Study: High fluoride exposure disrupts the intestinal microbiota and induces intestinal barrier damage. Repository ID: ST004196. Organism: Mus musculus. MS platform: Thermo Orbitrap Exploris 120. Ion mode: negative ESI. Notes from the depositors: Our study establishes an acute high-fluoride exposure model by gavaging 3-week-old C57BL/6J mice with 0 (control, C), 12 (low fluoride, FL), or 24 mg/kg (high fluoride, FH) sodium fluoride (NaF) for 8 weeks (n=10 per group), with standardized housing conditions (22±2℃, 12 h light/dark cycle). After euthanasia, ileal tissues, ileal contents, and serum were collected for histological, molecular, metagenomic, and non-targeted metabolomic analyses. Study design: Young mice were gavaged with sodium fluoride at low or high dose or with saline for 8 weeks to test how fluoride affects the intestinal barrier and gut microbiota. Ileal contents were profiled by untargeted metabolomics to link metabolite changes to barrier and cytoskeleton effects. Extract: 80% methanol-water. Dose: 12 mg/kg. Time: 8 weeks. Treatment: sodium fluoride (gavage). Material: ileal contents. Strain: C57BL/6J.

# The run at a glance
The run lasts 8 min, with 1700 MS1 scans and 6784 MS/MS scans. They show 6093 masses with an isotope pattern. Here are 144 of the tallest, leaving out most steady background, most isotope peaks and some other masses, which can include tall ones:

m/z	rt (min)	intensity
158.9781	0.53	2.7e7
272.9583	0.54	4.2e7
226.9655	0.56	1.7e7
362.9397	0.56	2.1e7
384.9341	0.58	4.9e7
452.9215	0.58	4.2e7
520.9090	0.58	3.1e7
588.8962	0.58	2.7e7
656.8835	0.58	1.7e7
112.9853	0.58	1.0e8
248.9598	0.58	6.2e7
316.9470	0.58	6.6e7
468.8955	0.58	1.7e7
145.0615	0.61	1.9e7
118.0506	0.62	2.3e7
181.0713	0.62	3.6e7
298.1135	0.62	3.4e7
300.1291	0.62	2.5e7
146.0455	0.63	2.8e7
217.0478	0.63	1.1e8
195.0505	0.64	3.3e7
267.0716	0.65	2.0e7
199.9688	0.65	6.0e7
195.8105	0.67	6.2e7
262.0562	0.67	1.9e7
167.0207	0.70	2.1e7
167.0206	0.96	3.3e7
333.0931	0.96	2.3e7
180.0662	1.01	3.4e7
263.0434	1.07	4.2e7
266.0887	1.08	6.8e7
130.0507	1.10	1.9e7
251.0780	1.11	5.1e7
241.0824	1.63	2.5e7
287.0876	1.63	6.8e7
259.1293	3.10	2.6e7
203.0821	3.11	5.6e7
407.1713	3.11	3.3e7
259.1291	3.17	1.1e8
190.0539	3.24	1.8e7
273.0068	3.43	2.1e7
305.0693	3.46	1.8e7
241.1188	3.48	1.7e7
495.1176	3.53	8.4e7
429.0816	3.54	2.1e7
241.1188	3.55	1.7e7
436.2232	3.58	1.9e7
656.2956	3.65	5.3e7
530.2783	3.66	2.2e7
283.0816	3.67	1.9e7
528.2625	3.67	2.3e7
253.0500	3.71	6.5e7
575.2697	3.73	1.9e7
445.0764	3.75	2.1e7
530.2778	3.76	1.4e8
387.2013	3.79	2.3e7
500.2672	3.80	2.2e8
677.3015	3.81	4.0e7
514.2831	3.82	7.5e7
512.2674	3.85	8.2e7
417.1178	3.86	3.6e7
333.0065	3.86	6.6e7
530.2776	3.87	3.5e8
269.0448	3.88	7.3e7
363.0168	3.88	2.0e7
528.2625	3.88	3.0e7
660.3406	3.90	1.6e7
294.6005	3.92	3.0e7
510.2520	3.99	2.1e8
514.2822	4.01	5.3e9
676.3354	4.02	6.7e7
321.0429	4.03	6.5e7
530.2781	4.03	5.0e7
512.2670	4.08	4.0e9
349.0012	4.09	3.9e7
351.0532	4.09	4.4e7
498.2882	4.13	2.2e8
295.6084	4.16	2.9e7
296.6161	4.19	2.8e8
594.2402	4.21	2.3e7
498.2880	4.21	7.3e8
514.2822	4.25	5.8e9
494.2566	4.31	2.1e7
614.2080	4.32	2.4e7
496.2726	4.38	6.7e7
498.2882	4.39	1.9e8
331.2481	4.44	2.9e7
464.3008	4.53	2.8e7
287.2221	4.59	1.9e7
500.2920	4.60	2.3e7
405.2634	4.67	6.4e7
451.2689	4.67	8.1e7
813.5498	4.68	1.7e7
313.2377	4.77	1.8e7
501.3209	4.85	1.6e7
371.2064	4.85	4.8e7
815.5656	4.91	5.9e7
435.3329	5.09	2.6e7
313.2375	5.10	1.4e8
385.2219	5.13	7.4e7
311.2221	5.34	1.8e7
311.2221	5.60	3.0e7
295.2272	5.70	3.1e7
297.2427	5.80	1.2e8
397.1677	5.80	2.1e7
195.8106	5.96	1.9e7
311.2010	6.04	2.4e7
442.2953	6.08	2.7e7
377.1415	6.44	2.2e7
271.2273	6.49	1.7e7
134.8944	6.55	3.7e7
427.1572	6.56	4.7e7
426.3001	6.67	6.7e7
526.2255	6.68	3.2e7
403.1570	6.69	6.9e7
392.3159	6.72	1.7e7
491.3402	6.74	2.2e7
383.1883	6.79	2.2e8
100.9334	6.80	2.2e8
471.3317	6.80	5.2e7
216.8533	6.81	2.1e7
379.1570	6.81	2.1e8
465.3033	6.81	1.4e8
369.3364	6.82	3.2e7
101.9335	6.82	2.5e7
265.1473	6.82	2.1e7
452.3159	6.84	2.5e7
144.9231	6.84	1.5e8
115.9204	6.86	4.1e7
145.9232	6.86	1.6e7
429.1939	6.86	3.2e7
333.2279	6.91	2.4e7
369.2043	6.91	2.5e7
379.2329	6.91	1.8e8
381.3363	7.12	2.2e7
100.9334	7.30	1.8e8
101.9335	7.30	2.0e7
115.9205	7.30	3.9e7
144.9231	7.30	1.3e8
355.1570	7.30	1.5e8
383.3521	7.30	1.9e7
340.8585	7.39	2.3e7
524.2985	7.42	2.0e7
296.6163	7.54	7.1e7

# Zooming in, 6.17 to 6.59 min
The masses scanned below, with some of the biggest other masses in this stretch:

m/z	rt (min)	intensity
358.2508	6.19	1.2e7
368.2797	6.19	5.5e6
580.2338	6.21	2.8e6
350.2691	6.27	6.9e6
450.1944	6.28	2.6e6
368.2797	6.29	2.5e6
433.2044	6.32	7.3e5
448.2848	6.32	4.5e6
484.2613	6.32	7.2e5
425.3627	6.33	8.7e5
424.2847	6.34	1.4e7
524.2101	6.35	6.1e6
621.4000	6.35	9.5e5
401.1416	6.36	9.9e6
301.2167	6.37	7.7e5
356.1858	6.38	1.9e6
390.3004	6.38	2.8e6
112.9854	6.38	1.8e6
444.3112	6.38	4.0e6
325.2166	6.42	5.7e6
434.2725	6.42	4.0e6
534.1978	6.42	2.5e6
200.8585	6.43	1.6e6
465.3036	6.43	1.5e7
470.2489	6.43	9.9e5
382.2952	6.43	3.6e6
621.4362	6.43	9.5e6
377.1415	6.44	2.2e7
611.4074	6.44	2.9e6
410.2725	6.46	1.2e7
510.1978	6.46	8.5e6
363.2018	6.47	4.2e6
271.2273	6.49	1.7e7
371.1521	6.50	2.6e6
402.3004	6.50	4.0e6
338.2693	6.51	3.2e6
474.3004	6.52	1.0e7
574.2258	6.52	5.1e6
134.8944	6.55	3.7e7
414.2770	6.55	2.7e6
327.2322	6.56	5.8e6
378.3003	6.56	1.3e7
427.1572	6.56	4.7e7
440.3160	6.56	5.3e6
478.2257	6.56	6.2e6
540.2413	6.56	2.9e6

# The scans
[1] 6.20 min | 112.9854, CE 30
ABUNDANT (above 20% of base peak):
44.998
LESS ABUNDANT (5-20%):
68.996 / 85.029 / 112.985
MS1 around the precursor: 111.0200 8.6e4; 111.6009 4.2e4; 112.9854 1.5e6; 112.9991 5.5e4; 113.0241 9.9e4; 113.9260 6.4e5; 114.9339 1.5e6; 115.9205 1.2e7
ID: Composition C2F3O2-; not identified further. Some main peaks are unassigned, so the spectrum may be mixed.

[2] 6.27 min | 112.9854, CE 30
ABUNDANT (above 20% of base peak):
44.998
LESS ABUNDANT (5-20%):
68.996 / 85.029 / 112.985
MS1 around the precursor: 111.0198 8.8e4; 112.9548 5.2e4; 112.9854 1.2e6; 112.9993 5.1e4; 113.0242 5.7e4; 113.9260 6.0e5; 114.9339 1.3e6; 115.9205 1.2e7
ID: Composition C2F3O2-; not identified further. Some main peaks are unassigned, so the spectrum may be mixed.

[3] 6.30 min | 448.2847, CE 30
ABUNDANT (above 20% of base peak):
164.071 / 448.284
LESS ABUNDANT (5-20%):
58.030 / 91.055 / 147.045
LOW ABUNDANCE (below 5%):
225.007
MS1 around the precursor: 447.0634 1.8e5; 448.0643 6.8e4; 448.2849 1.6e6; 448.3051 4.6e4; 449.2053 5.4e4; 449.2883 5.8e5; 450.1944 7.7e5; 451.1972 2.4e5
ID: Composition C29H38NO3-; not identified further. Estimated probability 0.99. Likely class: Carboxylic acids and derivatives.
Peaks: m/z 58.030 C2H4NO-; m/z 91.055 C7H7-; m/z 147.045 C9H7O2-; m/z 164.071 C9H10NO2-; m/z 448.284 C29H38NO3- (precursor)

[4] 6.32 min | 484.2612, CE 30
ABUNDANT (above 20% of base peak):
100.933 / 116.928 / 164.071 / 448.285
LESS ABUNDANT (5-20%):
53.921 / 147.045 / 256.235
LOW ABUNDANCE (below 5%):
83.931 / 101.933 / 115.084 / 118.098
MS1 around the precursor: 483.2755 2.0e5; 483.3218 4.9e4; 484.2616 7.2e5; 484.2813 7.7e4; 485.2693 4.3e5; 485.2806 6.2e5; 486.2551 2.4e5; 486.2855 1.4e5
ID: Ion C29H39ClNO3-, likely [M+Cl]- of C29H39NO3; structure open. Estimated probability 0.74.
Peaks: m/z 147.045 C9H7O2-; m/z 164.071 C9H10NO2-; m/z 448.285 C29H38NO3-

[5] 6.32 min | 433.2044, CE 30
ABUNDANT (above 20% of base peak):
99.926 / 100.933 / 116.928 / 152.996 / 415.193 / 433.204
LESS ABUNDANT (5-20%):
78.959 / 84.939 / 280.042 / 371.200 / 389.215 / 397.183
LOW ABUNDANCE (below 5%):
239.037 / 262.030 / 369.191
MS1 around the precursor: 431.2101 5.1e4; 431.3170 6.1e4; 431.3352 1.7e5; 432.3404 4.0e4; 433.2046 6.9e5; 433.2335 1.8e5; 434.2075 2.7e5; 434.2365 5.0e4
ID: Neutral losses: H2O to 415.193, 2 H2O to 397.183.

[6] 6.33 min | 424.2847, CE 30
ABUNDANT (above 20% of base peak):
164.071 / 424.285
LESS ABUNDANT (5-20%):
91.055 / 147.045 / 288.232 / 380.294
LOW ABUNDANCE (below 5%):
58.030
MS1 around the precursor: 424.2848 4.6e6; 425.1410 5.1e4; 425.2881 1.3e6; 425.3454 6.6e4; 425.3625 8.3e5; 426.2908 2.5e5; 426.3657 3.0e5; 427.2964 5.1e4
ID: Composition C27H38NO3-; not identified further. Estimated probability 1.00. Likely class: Carboxylic acids and derivatives.
Peaks: m/z 58.030 C2H4NO-; m/z 91.055 C7H7-; m/z 147.045 C9H7O2-; m/z 164.071 C9H10NO2-; m/z 288.232 C19H30NO-; m/z 380.294 C26H38NO-; m/z 424.285 C27H38NO3- (precursor)

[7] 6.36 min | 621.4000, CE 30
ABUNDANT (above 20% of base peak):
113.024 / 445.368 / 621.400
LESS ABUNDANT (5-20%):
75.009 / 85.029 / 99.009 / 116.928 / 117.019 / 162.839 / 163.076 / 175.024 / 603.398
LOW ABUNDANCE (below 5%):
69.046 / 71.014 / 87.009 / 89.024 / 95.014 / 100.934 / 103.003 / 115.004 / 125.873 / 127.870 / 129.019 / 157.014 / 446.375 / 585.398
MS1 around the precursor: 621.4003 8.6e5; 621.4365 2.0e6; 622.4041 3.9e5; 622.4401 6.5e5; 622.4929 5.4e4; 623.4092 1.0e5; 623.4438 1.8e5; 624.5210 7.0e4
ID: Composition C35H57O9-; not identified further. Estimated probability 1.00.
Peaks: m/z 71.014 C3H3O2-; m/z 75.009 C2H3O3-; m/z 85.029 C4H5O2-; m/z 87.009 C3H3O3-; m/z 89.024 C3H5O3-; m/z 95.014 C5H3O2-; m/z 99.009 C4H3O3-; m/z 103.003 C3H3O4-; m/z 113.024 C5H5O3-; m/z 117.019 C4H5O4-; m/z 129.019 C5H5O4-; m/z 157.014 C6H5O5-; m/z 163.076 C10H11O2-; m/z 175.024 C6H7O6-; m/z 445.368 C29H49O3-; m/z 621.400 C35H57O9- (precursor)

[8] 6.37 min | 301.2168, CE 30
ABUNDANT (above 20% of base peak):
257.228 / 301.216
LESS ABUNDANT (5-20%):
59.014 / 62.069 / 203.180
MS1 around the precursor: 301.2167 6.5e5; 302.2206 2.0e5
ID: Composition C20H29O2-; not identified further.

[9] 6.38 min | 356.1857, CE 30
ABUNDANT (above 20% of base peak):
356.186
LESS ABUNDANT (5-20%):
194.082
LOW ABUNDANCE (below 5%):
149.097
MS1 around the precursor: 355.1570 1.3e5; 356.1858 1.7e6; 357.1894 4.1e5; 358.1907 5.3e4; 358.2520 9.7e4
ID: Ion C21H26NO4-, likely [M-H]- of C21H27NO4; structure open. Estimated probability 0.99. Likely class: Benzene and substituted derivatives.
Peaks: m/z 149.097 C10H13O-; m/z 194.082 C10H12NO3-; m/z 356.186 C21H26NO4- (precursor)

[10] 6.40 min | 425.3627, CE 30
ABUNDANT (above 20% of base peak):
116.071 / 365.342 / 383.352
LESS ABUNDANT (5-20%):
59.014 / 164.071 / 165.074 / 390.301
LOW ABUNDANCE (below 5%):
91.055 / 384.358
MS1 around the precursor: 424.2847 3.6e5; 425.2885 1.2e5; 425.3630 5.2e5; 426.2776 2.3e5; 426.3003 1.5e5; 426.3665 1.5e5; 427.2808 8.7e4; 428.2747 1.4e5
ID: Composition C26H49O4-; not identified further. Estimated probability 1.00. Likely class: Fatty Acyls.
Peaks: m/z 59.014 C2H3O2-; m/z 365.342 C24H45O2-; m/z 383.352 C24H47O3-

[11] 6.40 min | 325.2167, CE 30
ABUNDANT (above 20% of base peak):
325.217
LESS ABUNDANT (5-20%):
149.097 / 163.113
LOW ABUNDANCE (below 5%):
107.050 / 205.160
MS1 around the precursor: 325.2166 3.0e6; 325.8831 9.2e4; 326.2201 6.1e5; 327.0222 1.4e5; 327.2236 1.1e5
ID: Ion C22H29O2-, likely [M-H]- of C22H30O2; structure open. Estimated probability 1.00. Likely class: Benzene and substituted derivatives.
Possible structures for C22H30O2 [M-H]- (probability): 15% Cc1cc(Cc2cc(C)cc(C(C)(C)C)c2O)c(O)c(C(C)C)c1; 6% 2,4-ditert-butyl-6-[(2-hydroxy-5-methylphenyl)methyl]phenol, Cc1ccc(O)c(Cc2cc(C(C)(C)C)cc(C(C)(C)C)c2O)c1; 3% 2,6-ditert-butyl-4-[(2-hydroxy-5-methylphenyl)methyl]phenol, Cc1ccc(O)c(Cc2cc(C(C)(C)C)c(O)c(C(C)(C)C)c2)c1; 76% not listed
Peaks: m/z 107.050 C7H7O-; m/z 149.097 C10H13O-; m/z 163.113 C11H15O-; m/z 205.160 C14H21O-; m/z 325.217 C22H29O2- (precursor)

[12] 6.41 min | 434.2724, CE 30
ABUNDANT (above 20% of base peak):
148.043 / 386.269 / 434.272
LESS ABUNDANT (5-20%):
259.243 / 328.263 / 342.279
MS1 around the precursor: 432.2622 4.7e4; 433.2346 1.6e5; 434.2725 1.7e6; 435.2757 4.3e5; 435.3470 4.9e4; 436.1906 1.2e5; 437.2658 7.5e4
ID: Ion C25H40NO3S-, likely [M-H]- of C25H41NO3S; structure open. Estimated probability 0.98. Likely class: Carboxylic acids and derivatives.
Peaks: m/z 148.043 C5H10NO2S-; m/z 259.243 C19H31-; m/z 328.263 C22H34NO-; m/z 342.279 C23H36NO-; m/z 386.269 C24H36NO3-; m/z 434.272 C25H40NO3S- (precursor)

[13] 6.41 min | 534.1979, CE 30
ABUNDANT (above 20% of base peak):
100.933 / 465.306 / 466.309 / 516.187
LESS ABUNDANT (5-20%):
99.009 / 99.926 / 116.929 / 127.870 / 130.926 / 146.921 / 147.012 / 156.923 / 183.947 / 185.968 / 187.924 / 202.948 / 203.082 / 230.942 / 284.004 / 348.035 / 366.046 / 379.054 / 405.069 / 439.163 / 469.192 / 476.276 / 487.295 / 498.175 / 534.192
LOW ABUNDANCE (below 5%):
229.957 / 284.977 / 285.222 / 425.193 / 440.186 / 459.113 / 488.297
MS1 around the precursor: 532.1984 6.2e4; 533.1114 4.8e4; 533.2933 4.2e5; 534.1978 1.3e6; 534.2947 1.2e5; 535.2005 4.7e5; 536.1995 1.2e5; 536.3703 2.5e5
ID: Neutral losses: H2O to 516.187.

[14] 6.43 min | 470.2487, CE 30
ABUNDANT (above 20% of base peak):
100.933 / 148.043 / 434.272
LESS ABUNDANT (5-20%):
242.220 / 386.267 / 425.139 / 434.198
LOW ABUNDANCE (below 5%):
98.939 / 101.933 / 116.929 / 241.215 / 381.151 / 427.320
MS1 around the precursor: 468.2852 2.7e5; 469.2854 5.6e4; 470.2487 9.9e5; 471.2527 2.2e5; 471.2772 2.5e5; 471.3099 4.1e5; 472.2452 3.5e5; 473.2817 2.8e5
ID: Appears at about the same time as scan 12, and the two masses fit one molecule, C25H41NO3S, as [M-H]- there and [M+Cl]- here. So this ion is probably C25H41ClNO3S-.
Peaks: m/z 148.043 C5H10NO2S-; m/z 434.272 C25H40NO3S-

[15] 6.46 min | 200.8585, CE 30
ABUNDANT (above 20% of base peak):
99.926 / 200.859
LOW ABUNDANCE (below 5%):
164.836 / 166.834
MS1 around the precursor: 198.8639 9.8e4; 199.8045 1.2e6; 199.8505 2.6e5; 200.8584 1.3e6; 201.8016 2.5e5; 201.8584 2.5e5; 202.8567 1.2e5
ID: Reads as inorganic or metal-containing ion. Estimated probability 0.80.

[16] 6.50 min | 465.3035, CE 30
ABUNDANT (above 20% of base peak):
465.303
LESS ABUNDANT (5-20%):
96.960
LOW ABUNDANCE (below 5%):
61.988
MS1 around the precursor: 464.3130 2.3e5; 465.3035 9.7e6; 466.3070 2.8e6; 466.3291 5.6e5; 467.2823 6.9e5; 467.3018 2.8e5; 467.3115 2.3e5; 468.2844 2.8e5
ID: [M-H]- of C27H46O4S; probably cholesterol sulfate, CC(C)CCCC(C)C1CCC2C3CC=C4CC(OS(=O)(=O)O)CCC4(C)C3CCC12C or a near isomer. Estimated probability 0.81. Likely class: Steroids and steroid derivatives.
Possible structures for C27H46O4S [M-H]- (probability): 33% cholesterol sulfate, CC(C)CCCC(C)C1CCC2C3CC=C4CC(OS(=O)(=O)O)CCC4(C)C3CCC12C; 5% CC(CCC(C)(C)C)C1CCC2C3CC=C4CC(OS(=O)(=O)O)CCC4(C)C3CCC12C; 3% CCC(C)CCC(C)C1CCC2C3CC=C4CC(OS(=O)(=O)O)CCC4(C)C3CCC12C (in silico); 59% not listed
Peaks: m/z 96.960 HO4S-; m/z 465.303 C27H45O4S- (precursor)

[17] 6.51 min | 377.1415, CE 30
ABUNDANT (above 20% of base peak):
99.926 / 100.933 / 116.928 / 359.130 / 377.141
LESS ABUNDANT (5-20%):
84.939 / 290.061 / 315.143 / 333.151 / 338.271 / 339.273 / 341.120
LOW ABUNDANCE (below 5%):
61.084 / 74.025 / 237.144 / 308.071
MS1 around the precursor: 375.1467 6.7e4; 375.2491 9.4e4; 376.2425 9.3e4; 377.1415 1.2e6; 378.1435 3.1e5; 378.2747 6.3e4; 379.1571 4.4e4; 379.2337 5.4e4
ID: Neutral losses: H2O to 359.130, 2 H2O to 341.120.

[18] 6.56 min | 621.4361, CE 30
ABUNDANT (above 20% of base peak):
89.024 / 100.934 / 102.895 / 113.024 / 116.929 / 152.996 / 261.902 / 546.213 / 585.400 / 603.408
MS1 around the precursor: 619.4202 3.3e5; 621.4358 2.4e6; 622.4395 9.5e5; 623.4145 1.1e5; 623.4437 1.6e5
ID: Composition C36H61O8-; not identified further. This scan alone may not settle the call.

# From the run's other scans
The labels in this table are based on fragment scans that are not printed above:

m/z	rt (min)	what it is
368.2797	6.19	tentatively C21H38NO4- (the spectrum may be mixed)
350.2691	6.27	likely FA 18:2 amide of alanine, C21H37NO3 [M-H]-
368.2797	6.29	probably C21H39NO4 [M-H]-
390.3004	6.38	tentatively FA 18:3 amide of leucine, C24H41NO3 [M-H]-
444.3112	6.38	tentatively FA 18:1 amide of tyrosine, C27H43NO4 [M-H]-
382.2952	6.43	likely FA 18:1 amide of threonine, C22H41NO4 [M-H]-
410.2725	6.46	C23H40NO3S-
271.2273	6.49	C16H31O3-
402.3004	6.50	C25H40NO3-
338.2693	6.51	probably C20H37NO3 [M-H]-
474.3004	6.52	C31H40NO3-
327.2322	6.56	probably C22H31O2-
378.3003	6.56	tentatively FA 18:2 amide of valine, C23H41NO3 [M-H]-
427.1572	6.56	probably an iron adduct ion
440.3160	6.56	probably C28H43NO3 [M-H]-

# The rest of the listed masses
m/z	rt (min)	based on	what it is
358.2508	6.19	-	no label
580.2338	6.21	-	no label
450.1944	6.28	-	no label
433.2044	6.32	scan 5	no label
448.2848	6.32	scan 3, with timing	probably [M-H]- of the molecule that gives 484.2613 (C29H39NO3)
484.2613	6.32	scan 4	probably C29H39NO3 [M+Cl]-
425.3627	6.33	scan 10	C26H49O4-
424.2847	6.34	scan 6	C27H38NO3-
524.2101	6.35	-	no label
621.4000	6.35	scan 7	C35H57O9-
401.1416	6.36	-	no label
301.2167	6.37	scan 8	probably C20H29O2-
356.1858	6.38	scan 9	probably C21H27NO4 [M-H]-
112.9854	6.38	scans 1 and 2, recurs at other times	probably C2F3O2- (the spectrum may be mixed) (perhaps background, or a peak's tail)
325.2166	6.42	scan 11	probably C22H30O2 [M-H]-
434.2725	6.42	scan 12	probably C25H41NO3S [M-H]-
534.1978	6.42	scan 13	no label
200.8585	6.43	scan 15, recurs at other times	probably an inorganic or metal-containing ion (perhaps background, or a peak's tail)
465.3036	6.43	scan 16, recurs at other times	likely cholesterol sulfate or an isomer, C27H46O4S [M-H]- (perhaps background, or a peak's tail)
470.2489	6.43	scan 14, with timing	probably [M+Cl]- of the molecule that gives 434.2725 (C25H41NO3S)
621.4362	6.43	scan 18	probably C36H61O8-
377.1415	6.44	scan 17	no label
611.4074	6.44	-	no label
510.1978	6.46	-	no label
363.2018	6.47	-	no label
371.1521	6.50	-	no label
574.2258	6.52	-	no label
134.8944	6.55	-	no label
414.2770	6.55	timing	probably [M+Cl]- of the molecule that gives 378.3003 (tentatively FA 18:2 amide of valine)
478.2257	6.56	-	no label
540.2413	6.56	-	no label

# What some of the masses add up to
- At 6.32 min, 2 masses probably come from one molecule, C29H39NO3: 484.2613 [M+Cl]- and 448.2848 [M-H]-.
- At 6.42 min, 2 masses probably come from one molecule, C25H41NO3S: 434.2725 [M-H]- and 470.2489 [M+Cl]-.
- At 6.56 min, 2 masses probably come from one molecule, tentatively FA 18:2 amide of valine (C23H41NO3): 378.3003 [M-H]- and 414.2770 [M+Cl]-.